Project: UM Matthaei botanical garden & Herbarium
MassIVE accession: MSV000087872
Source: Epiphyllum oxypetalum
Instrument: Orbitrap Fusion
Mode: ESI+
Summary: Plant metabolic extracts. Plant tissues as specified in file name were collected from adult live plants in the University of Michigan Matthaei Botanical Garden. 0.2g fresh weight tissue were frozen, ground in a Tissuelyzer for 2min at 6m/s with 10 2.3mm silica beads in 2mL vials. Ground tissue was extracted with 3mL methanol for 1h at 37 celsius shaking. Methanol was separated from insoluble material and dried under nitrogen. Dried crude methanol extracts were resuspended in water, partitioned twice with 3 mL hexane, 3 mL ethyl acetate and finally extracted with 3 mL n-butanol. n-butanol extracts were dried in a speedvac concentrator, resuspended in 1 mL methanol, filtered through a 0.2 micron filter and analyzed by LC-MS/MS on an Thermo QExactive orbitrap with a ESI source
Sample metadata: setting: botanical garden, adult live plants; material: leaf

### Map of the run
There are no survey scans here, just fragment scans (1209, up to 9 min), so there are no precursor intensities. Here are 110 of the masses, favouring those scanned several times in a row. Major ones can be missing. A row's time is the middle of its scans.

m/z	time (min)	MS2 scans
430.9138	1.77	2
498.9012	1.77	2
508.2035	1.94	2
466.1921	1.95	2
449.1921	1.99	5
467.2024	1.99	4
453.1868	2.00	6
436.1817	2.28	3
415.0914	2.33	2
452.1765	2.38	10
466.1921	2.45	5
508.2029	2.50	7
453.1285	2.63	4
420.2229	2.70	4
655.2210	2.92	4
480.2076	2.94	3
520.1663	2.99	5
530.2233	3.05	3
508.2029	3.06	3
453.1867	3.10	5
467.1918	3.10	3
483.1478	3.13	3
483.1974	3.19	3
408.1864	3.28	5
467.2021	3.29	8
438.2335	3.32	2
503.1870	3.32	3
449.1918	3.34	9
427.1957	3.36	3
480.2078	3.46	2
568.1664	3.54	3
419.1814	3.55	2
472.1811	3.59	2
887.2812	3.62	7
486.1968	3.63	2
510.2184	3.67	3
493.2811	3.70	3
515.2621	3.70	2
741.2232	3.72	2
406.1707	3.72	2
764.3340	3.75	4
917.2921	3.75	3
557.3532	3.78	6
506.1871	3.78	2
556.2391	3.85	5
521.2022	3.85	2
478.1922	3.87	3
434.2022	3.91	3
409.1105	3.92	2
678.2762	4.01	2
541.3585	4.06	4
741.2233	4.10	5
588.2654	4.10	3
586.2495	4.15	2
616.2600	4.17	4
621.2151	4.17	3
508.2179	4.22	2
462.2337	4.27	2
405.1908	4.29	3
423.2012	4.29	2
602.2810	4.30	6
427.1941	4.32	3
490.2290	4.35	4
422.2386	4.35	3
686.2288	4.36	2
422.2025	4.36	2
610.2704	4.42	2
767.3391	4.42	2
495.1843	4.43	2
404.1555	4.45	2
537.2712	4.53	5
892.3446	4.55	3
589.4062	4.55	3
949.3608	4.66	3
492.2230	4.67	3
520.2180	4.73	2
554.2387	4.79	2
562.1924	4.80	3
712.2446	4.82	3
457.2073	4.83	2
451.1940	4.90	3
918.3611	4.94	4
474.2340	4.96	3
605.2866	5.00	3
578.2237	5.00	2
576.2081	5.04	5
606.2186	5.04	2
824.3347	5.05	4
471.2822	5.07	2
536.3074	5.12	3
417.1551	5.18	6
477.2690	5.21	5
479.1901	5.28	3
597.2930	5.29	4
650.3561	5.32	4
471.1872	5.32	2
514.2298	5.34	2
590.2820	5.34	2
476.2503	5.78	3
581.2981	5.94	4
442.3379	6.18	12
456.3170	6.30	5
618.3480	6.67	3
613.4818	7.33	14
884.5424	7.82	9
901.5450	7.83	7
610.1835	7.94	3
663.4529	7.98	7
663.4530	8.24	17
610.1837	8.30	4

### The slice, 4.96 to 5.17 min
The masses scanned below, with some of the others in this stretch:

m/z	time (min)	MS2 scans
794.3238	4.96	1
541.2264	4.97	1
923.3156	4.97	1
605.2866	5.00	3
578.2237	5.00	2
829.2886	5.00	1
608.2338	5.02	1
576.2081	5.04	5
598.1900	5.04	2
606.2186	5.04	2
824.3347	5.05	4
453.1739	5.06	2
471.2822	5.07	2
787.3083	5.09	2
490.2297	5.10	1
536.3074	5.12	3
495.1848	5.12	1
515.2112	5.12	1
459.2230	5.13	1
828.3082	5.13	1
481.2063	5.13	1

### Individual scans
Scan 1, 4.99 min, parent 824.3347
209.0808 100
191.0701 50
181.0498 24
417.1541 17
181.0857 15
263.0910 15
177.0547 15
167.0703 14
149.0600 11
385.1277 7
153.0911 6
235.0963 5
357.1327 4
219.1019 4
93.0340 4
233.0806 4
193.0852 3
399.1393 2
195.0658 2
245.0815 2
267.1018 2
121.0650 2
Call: C39H54NO18+; most likely C39H50O18 as [M+NH4]+. No structure assigned. Estimated probability 0.98. Likely class: Lignan glycosides.
Peak assignments:
- 149.0600 C9H9O2+
- 153.0911 C9H13O2+
- 167.0703 C9H11O3+
- 177.0547 C10H9O3+
- 181.0498 C9H9O4+
- 181.0857 C10H13O3+
- 191.0701 C11H11O3+
- 209.0808 C11H13O4+
- 235.0963 C13H15O4+
- 263.0910 C14H15O5+
- 357.1327 C20H21O6+
- 385.1277 C21H21O7+
- 417.1541 C22H25O8+
Chance of each structure for C39H50O18 [M+NH4]+:
- COc1cc(C2OCC3C(c4cc(OC)c(OC(CO)C(O)c5cc(OC)c(OC6OC(CO)C(O)C(O)C6O)c(OC)c5)c(OC)c4)OCC23)cc(OC)c1O, p=0.09
- COc1cc(C(O)C(CO)Oc2c(OC)cc(C3OCC4C(c5cc(OC)c(OC6OC(CO)C(O)C(O)C6O)c(OC)c5)OCC34)cc2OC)cc(OC)c1O, p=0.07
- other, p=0.84

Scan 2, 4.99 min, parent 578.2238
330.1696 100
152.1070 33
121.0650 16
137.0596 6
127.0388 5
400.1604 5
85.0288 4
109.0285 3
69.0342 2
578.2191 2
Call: C28H36NO12+; most likely C28H35NO12 as [M+H]+. No structure assigned. Estimated probability 0.87.
Peak assignments:
- 121.0650 C8H9O+
- 127.0388 C6H7O3+
- 137.0596 C8H9O2+
- 152.1070 C9H14NO+
- 330.1696 C19H24NO4+
- 400.1604 C18H26NO9+
- 578.2191 precursor

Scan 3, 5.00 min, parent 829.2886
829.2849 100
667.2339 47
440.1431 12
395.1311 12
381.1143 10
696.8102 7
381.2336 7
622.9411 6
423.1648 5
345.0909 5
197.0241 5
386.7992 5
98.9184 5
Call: Elutes with scan 1, and the two masses fit one molecule, C39H50O18, as [M+NH4]+ there and [M+Na]+ here. The ion is then C39H50NaO18+.
Peak assignments:
- 345.0909 C25H13O2+
- 381.1143 C16H22NaO9+
- 395.1311 C17H24NaO9+
- 423.1648 C21H27O9+
- 440.1431 C22H25NaO8+•
- 667.2339 C33H40NaO13+
- 829.2849 precursor

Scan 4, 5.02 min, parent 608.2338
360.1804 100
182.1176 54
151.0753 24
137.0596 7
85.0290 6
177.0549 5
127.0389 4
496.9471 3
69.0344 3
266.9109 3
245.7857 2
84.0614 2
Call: Ion formula probably C29H38NO13+. Another ion of the same compound would help confirm this. Estimated probability 0.78.
Peak assignments:
- 85.0290 C4H5O2+
- 137.0596 C8H9O2+
- 151.0753 C9H11O2+
- 177.0549 C10H9O3+
- 182.1176 C10H16NO2+
- 360.1804 C20H26NO5+

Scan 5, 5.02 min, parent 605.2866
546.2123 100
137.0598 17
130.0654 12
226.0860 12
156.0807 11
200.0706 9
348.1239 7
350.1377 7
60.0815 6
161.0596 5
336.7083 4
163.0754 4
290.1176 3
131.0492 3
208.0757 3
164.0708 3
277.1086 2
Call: Precursor loses C3H9N to 546.2123. Fragments with one fitting formula: 156.0807 C11H10N+, 130.0654 C9H8N+. Ranked ion formulas (unconfirmed): C34H41N2O8+ 0.09.

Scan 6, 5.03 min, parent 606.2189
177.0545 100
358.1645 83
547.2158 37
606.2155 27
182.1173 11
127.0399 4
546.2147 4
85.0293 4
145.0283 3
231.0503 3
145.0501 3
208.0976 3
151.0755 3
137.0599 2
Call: C29H36NO13+; most likely C29H35NO13 as [M+H]+. No structure assigned. Estimated probability 0.85. Likely class: Organooxygen compounds.
Peak assignments:
- 127.0399 C6H7O3+
- 177.0545 C10H9O3+
- 182.1173 C10H16NO2+
- 358.1645 C20H24NO5+
- 547.2158 C28H35O11+ loss of CHNO2
- 606.2155 precursor

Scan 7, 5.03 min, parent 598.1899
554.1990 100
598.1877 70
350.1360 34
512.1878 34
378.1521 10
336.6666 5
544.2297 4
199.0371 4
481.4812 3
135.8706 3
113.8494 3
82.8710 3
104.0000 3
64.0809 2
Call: C28H33NNaO12+; most likely C28H33NO12 as [M+Na]+. No structure assigned. Estimated probability 0.99.
Peak assignments:
- 350.1360 C19H21NNaO4+
- 378.1521 C17H25NNaO7+
- 512.1878 C25H31NNaO9+ loss of C3H2O3
- 554.1990 C27H33NNaO10+ loss of CO2
- 598.1877 precursor

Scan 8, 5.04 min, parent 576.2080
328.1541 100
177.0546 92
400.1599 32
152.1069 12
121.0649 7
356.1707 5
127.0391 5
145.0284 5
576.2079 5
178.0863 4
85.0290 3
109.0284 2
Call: Elutes with scan 7, and together they fit one molecule, C28H33NO12, as [M+Na]+ there and [M+H]+ here. That would make the ion C28H34NO12+.
Peak assignments:
- 121.0649 C8H9O+
- 127.0391 C6H7O3+
- 145.0284 C9H5O2+
- 152.1069 C9H14NO+
- 177.0546 C10H9O3+
- 328.1541 C19H22NO4+
- 356.1707 C17H26NO7+
- 400.1599 C18H26NO9+
- 576.2079 precursor

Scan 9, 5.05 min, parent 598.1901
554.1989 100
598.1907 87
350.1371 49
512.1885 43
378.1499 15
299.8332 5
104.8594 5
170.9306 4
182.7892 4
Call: C28H33NNaO12+; most likely C28H33NO12 as [M+Na]+. No structure assigned. Estimated probability 0.99.
Peak assignments:
- 350.1371 C19H21NNaO4+
- 378.1499 C26H20NO2+
- 512.1885 C25H31NNaO9+ loss of C3H2O3
- 554.1989 C27H33NNaO10+ loss of CO2
- 598.1907 precursor

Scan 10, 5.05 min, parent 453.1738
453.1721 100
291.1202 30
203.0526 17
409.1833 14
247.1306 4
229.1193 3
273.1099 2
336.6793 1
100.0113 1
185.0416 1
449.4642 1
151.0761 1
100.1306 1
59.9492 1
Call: C20H30NaO10+; most likely C20H30O10 as [M+Na]+. No structure assigned. Estimated probability 0.99.
Peak assignments:
- 203.0526 C6H12NaO6+
- 229.1193 C13H18NaO2+
- 247.1306 C13H20NaO3+
- 273.1099 C14H18NaO4+
- 291.1202 C14H20NaO5+
- 409.1833 C19H30NaO8+ loss of CO2
- 453.1721 precursor

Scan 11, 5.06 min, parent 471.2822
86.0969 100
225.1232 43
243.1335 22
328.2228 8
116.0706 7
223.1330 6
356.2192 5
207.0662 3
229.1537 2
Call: C22H39N4O7+; most likely C22H38N4O7 as [M+H]+. No structure assigned. Estimated probability 0.96.
Peak assignments:
- 86.0969 C5H12N+
- 116.0706 C5H10NO2+
- 223.1330 C13H19O3+
- 225.1232 C11H17N2O3+
- 243.1335 C11H19N2O4+
- 328.2228 C16H30N3O4+
- 356.2192 C17H30N3O5+

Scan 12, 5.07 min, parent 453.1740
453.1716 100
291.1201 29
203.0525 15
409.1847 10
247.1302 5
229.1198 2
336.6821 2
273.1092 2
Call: C20H30NaO10+; most likely C20H30O10 as [M+Na]+. No structure assigned. Estimated probability 0.99.
Peak assignments:
- 203.0525 C6H12NaO6+
- 229.1198 C13H18NaO2+
- 247.1302 C13H20NaO3+
- 273.1092 C14H18NaO4+
- 291.1201 C14H20NaO5+
- 409.1847 C19H30NaO8+ loss of CO2
- 453.1716 precursor

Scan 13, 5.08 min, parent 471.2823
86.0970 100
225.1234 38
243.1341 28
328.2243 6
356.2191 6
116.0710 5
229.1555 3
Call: C22H39N4O7+; most likely C22H38N4O7 as [M+H]+. No structure assigned. Estimated probability 0.97.
Peak assignments:
- 86.0970 C5H12N+
- 116.0710 C5H10NO2+
- 225.1234 C11H17N2O3+
- 243.1341 C11H19N2O4+
- 356.2191 C17H30N3O5+

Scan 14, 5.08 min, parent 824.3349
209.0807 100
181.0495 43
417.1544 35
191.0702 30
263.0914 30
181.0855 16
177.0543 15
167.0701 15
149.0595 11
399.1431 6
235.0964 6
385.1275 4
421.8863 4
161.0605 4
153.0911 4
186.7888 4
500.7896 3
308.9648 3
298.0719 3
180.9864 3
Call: C39H54NO18+; most likely C39H50O18 as [M+NH4]+. No structure assigned. Estimated probability 0.97. Likely class: Lignan glycosides.
Peak assignments:
- 149.0595 C9H9O2+
- 167.0701 C9H11O3+
- 177.0543 C10H9O3+
- 181.0495 C9H9O4+
- 181.0855 C10H13O3+
- 191.0702 C11H11O3+
- 209.0807 C11H13O4+
- 235.0964 C13H15O4+
- 263.0914 C14H15O5+
- 399.1431 C22H23O7+
- 417.1544 C22H25O8+
Chance of each structure for C39H50O18 [M+NH4]+:
- COc1cc(C2OCC3C(c4cc(OC)c(OC(CO)C(O)c5cc(OC)c(OC6OC(CO)C(O)C(O)C6O)c(OC)c5)c(OC)c4)OCC23)cc(OC)c1O, p=0.09
- COc1cc(C(O)C(CO)Oc2c(OC)cc(C3OCC4C(c5cc(OC)c(OC6OC(CO)C(O)C(O)C6O)c(OC)c5)OCC34)cc2OC)cc(OC)c1O, p=0.07
- other, p=0.84

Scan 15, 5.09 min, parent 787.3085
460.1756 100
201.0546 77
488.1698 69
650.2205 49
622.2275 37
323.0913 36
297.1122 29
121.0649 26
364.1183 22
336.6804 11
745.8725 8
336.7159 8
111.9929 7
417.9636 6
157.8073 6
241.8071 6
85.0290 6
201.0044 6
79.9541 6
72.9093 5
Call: C42H47N2O13+; most likely C42H46N2O13 as [M+H]+. No structure assigned. Estimated probability 0.94. Likely class: Lignan glycosides.
Peak assignments:
- 85.0290 C4H5O2+
- 121.0649 C8H9O+
- 201.0546 C12H9O3+
- 297.1122 C18H17O4+
- 323.0913 C19H15O5+
- 364.1183 C21H18NO5+
- 460.1756 C27H26NO6+
- 488.1698 C28H26NO7+
- 622.2275 C33H36NO11+

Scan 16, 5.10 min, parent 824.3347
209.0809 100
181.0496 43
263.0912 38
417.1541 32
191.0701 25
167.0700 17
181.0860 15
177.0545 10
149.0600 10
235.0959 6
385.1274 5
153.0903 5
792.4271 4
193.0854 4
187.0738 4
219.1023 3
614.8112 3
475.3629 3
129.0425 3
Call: C39H54NO18+; most likely C39H50O18 as [M+NH4]+. No structure assigned. Estimated probability 0.97. Likely class: Lignan glycosides.
Peak assignments:
- 149.0600 C9H9O2+
- 153.0903 C9H13O2+
- 167.0700 C9H11O3+
- 177.0545 C10H9O3+
- 181.0496 C9H9O4+
- 181.0860 C10H13O3+
- 191.0701 C11H11O3+
- 209.0809 C11H13O4+
- 235.0959 C13H15O4+
- 263.0912 C14H15O5+
- 385.1274 C21H21O7+
- 417.1541 C22H25O8+
Chance of each structure for C39H50O18 [M+NH4]+:
- COc1cc(C2OCC3C(c4cc(OC)c(OC(CO)C(O)c5cc(OC)c(OC6OC(CO)C(O)C(O)C6O)c(OC)c5)c(OC)c4)OCC23)cc(OC)c1O, p=0.09
- COc1cc(C(O)C(CO)Oc2c(OC)cc(C3OCC4C(c5cc(OC)c(OC6OC(CO)C(O)C(O)C6O)c(OC)c5)OCC34)cc2OC)cc(OC)c1O, p=0.07
- other, p=0.84

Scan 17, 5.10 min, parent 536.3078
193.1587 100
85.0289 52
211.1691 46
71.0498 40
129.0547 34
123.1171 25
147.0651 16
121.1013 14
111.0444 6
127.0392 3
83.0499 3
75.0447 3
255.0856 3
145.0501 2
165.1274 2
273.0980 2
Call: C25H46NO11+; most likely C25H42O11 as [M+NH4]+. No structure assigned. Estimated probability 0.97.
Peak assignments:
- 71.0498 C4H7O+
- 85.0289 C4H5O2+
- 111.0444 C6H7O2+
- 121.1013 C9H13+
- 123.1171 C9H15+
- 129.0547 C6H9O3+
- 147.0651 C6H11O4+
- 193.1587 C13H21O+
- 211.1691 C13H23O2+

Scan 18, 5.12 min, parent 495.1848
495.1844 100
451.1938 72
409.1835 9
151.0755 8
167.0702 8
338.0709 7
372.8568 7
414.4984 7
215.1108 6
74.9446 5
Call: C22H32NaO11+; most likely C22H32O11 as [M+Na]+. No structure assigned. A better scan would help confirm this. Estimated probability 0.80.
Peak assignments:
- 151.0755 C9H11O2+
- 167.0702 C9H11O3+
- 409.1835 C19H30NaO8+ loss of C3H2O3
- 451.1938 C21H32NaO9+ loss of CO2
- 495.1844 precursor

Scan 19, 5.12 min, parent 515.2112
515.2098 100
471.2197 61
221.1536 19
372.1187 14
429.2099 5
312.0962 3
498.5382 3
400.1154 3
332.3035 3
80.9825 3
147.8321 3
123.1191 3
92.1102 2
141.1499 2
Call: Ion formula probably C22H36NaO12+. A better scan would help confirm this. Estimated probability 0.65.
Peak assignments:
- 221.1536 C14H21O2+
- 429.2099 C19H34NaO9+ loss of C3H2O3
- 471.2197 C21H36NaO10+ loss of CO2
- 515.2098 precursor

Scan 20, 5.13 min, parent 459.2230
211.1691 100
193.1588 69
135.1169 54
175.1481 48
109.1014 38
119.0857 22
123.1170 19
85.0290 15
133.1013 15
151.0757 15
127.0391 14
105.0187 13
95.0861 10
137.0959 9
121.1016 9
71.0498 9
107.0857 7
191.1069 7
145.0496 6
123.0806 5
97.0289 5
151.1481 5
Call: [M+H]+ of C22H34O10; a weak lead is CC1=CC(=O)CC(C)(C)C1CCC(C)OC1OC(COC(=O)CC(=O)O)C(O)C(O)C1O or something close to it. Estimated probability 0.69. Likely class: Fatty Acyls.
Peak assignments:
- 71.0498 C4H7O+
- 85.0290 C4H5O2+
- 95.0861 C7H11+
- 97.0289 C5H5O2+
- 105.0187 C3H5O4+
- 107.0857 C8H11+
- 109.1014 C8H13+
- 119.0857 C9H11+
- 121.1016 C9H13+
- 123.0806 C8H11O+
- 123.1170 C9H15+
- 127.0391 C6H7O3+
- 133.1013 C10H13+
- 135.1169 C10H15+
- 137.0959 C9H13O+
- 145.0496 C6H9O4+
- 151.0757 C9H11O2+
- 151.1481 C11H19+
- 175.1481 C13H19+
- 191.1069 C12H15O2+
- 193.1588 C13H21O+
- 211.1691 C13H23O2+

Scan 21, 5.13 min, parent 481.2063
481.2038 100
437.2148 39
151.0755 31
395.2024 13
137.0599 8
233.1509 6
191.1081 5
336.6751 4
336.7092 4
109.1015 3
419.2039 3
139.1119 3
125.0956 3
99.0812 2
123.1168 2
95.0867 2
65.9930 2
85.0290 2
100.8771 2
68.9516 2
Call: Comes out with scan 20, and the two masses fit one molecule, C22H34O10, as [M+H]+ there and [M+Na]+ here. That would make the ion C22H34NaO10+.
Peak assignments:
- 85.0290 C4H5O2+
- 99.0812 C6H11O+
- 109.1015 C8H13+
- 123.1168 C9H15+
- 125.0956 C8H13O+
- 137.0599 C8H9O2+
- 139.1119 C9H15O+
- 151.0755 C9H11O2+
- 233.1509 C13H22NaO2+
- 419.2039 C21H32NaO7+ loss of CH2O3
- 437.2148 C21H34NaO8+ loss of CO2
- 481.2038 precursor
Chance of each structure for C22H34O10 [M+Na]+:
- CC1=CC(=O)CC(C)(C)C1CCC(C)OC1OC(COC(=O)CC(=O)O)C(O)C(O)C1O, p=0.14
- other, p=0.86

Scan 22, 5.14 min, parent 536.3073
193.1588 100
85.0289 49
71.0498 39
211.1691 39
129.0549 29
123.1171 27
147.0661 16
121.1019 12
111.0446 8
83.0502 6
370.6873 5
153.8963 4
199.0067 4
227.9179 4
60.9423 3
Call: C25H46NO11+; most likely C25H42O11 as [M+NH4]+. No structure assigned. Estimated probability 0.97.
Peak assignments:
- 71.0498 C4H7O+
- 85.0289 C4H5O2+
- 111.0446 C6H7O2+
- 121.1019 C9H13+
- 123.1171 C9H15+
- 129.0549 C6H9O3+
- 147.0661 C6H11O4+
- 193.1588 C13H21O+
- 211.1691 C13H23O2+

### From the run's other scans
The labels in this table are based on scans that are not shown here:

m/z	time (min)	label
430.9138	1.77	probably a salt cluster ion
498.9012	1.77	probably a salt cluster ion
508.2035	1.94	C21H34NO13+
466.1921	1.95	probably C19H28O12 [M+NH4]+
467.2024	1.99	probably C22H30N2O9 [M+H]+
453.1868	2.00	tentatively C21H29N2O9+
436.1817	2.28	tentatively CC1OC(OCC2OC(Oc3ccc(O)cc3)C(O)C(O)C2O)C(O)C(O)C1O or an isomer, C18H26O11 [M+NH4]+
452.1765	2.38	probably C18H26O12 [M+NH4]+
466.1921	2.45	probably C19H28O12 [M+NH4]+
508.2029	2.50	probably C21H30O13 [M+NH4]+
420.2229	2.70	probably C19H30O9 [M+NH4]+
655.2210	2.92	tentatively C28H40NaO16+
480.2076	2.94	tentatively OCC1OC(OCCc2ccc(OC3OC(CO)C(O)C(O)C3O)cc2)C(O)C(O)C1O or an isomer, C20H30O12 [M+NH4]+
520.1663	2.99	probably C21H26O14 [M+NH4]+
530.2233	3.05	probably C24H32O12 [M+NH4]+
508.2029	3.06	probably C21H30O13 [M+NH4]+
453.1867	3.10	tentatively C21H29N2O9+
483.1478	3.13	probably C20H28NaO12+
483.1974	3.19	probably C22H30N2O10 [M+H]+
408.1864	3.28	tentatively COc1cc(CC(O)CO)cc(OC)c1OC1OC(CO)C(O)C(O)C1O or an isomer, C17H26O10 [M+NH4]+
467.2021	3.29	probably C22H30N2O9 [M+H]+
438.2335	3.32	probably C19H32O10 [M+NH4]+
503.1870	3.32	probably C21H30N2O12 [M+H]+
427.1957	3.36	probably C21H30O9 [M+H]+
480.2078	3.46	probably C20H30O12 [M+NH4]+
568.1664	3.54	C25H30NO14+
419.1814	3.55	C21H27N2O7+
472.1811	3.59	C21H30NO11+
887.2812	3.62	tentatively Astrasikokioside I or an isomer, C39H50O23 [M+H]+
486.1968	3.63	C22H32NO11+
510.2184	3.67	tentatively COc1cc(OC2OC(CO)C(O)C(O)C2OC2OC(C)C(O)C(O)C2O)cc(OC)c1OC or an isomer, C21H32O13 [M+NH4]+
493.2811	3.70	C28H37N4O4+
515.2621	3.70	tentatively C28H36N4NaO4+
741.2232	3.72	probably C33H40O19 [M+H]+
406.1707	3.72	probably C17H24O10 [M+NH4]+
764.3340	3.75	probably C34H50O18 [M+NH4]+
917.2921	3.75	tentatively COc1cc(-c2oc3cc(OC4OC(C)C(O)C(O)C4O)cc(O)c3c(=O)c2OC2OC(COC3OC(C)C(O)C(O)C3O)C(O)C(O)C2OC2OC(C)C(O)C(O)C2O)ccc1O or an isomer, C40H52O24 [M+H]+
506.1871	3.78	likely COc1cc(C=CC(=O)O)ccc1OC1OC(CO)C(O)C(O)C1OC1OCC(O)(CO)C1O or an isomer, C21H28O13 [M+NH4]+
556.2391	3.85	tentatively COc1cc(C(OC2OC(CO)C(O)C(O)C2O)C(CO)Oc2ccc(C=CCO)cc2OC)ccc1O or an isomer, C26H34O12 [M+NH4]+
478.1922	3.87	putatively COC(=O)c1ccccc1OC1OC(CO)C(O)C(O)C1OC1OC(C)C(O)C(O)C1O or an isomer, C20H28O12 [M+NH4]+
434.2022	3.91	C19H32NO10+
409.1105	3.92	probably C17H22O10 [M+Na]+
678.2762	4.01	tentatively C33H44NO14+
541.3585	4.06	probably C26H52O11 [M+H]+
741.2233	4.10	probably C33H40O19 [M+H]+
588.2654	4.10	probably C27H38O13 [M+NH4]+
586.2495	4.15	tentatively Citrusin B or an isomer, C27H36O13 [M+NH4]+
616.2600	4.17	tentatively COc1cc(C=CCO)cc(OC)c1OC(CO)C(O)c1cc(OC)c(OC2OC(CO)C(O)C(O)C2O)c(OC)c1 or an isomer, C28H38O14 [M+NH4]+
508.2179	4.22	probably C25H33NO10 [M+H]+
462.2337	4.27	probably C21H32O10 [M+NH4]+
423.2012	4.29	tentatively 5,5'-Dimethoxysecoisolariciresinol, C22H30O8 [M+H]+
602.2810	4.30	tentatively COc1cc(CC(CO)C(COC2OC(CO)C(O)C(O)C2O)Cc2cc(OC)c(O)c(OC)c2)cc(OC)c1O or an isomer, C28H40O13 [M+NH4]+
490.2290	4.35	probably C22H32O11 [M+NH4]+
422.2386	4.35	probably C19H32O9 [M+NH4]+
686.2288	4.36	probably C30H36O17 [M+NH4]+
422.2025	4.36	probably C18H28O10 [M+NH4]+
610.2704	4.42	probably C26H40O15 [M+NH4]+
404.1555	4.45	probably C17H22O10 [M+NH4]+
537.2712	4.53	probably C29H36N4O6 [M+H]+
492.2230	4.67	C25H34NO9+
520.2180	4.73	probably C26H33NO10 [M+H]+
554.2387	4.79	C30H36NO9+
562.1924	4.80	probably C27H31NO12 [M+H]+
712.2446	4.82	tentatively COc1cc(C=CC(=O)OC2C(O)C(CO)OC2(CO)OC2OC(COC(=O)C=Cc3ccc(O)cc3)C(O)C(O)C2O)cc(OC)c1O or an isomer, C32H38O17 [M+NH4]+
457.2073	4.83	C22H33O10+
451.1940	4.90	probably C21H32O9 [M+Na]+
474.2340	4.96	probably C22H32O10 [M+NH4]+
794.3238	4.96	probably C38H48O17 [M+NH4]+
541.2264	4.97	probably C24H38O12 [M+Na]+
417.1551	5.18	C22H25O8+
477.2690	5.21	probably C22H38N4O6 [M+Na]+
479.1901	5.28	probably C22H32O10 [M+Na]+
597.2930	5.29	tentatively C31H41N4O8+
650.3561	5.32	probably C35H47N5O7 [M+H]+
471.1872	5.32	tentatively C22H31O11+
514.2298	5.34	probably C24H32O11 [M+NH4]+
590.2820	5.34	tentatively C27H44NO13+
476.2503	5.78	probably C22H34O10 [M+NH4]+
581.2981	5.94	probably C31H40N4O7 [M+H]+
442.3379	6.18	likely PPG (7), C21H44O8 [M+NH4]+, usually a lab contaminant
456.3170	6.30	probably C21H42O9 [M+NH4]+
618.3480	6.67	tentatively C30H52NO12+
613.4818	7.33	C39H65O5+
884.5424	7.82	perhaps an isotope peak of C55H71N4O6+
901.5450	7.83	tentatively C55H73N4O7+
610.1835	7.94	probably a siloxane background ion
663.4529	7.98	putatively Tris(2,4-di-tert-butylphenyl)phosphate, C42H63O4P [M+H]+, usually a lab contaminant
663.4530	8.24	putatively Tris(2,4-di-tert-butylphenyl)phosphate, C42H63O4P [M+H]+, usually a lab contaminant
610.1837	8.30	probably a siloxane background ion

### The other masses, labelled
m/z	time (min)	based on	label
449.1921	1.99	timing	probably [M+H-H2O]+ of the molecule that gives 467.2024 (C22H30N2O9)
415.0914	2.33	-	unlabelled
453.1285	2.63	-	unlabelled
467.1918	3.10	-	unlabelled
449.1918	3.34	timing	probably [M+H-H2O]+ of the molecule that gives 467.2021 (C22H30N2O9)
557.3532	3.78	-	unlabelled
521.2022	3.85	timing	probably [M+H-H2O]+ of the molecule that gives 556.2391 (C26H34O12)
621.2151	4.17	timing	probably [M+Na]+ of the molecule that gives 616.2600 (C28H38O14)
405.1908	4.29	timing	probably [M+H-H2O]+ of the molecule that gives 423.2012 (tentatively 5,5'-Dimethoxysecoisolariciresinol)
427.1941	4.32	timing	probably [M+Na]+ of the molecule that gives 422.2386 (C19H32O9)
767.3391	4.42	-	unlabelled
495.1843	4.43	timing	probably [M+Na]+ of the molecule that gives 490.2290 (C22H32O11)
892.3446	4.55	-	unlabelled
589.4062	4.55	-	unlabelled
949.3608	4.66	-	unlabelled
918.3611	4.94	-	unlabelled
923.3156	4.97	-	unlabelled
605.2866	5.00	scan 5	unlabelled
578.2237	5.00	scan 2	probably C28H35NO12 [M+H]+
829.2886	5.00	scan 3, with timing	probably [M+Na]+ of the molecule that gives 824.3347 (C39H50O18)
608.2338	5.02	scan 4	tentatively C29H38NO13+
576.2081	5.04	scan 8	probably C28H33NO12 [M+H]+
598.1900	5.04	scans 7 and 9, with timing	probably [M+Na]+ of the molecule that gives 576.2081 (C28H33NO12)
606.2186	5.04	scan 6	probably C29H35NO13 [M+H]+
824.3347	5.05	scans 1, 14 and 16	probably C39H50O18 [M+NH4]+
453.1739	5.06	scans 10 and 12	probably C20H30O10 [M+Na]+
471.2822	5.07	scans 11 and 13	probably C22H38N4O7 [M+H]+
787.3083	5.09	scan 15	probably C42H46N2O13 [M+H]+
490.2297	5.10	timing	probably [M+NH4]+ of the molecule that gives 495.1848 (C22H32O11)
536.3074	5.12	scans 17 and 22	probably C25H42O11 [M+NH4]+
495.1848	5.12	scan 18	probably C22H32O11 [M+Na]+
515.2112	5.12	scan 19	tentatively C22H36NaO12+
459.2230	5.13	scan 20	tentatively CC1=CC(=O)CC(C)(C)C1CCC(C)OC1OC(COC(=O)CC(=O)O)C(O)C(O)C1O or an isomer, C22H34O10 [M+H]+
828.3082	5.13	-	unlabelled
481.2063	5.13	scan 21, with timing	probably [M+Na]+ of the molecule that gives 459.2230 (C22H34O10)

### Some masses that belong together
- At 1.99 min, 2 masses probably come from one molecule, C22H30N2O9: 467.2024 [M+H]+ and 449.1921 [M+H-H2O]+.
- At 3.29 min, 2 masses probably come from one molecule, C22H30N2O9: 467.2021 [M+H]+ and 449.1918 [M+H-H2O]+.
- At 3.85 min, 2 masses probably come from one molecule, tentatively COc1cc(C(OC2OC(CO)C(O)C(O)C2O)C(CO)Oc2ccc(C=CCO)cc2OC)ccc1O or an isomer (C26H34O12): 556.2391 [M+NH4]+ and 521.2022 [M+H-H2O]+.
- At 4.17 min, 2 masses probably come from one molecule, tentatively COc1cc(C=CCO)cc(OC)c1OC(CO)C(O)c1cc(OC)c(OC2OC(CO)C(O)C(O)C2O)c(OC)c1 or an isomer (C28H38O14): 616.2600 [M+NH4]+ and 621.2151 [M+Na]+.
- At 4.29 min, 2 masses probably come from one molecule, tentatively 5,5'-Dimethoxysecoisolariciresinol (C22H30O8): 423.2012 [M+H]+ and 405.1908 [M+H-H2O]+.
- At 4.35 min, 2 masses probably come from one molecule, C22H32O11: 490.2290 [M+NH4]+ and 495.1843 [M+Na]+.
- At 4.35 min, 2 masses probably come from one molecule, C19H32O9: 422.2386 [M+NH4]+ and 427.1941 [M+Na]+.
- At 5.04 min, 2 masses probably come from one molecule, C28H33NO12: 576.2081 [M+H]+ and 598.1900 [M+Na]+.
- At 5.05 min, 2 masses probably come from one molecule, C39H50O18: 824.3347 [M+NH4]+ and 829.2886 [M+Na]+.
- At 5.12 min, 2 masses probably come from one molecule, C22H32O11: 495.1848 [M+Na]+ and 490.2297 [M+NH4]+.
- At 5.13 min, 2 masses probably come from one molecule, tentatively CC1=CC(=O)CC(C)(C)C1CCC(C)OC1OC(COC(=O)CC(=O)O)C(O)C(O)C1O or an isomer (C22H34O10): 459.2230 [M+H]+ and 481.2063 [M+Na]+.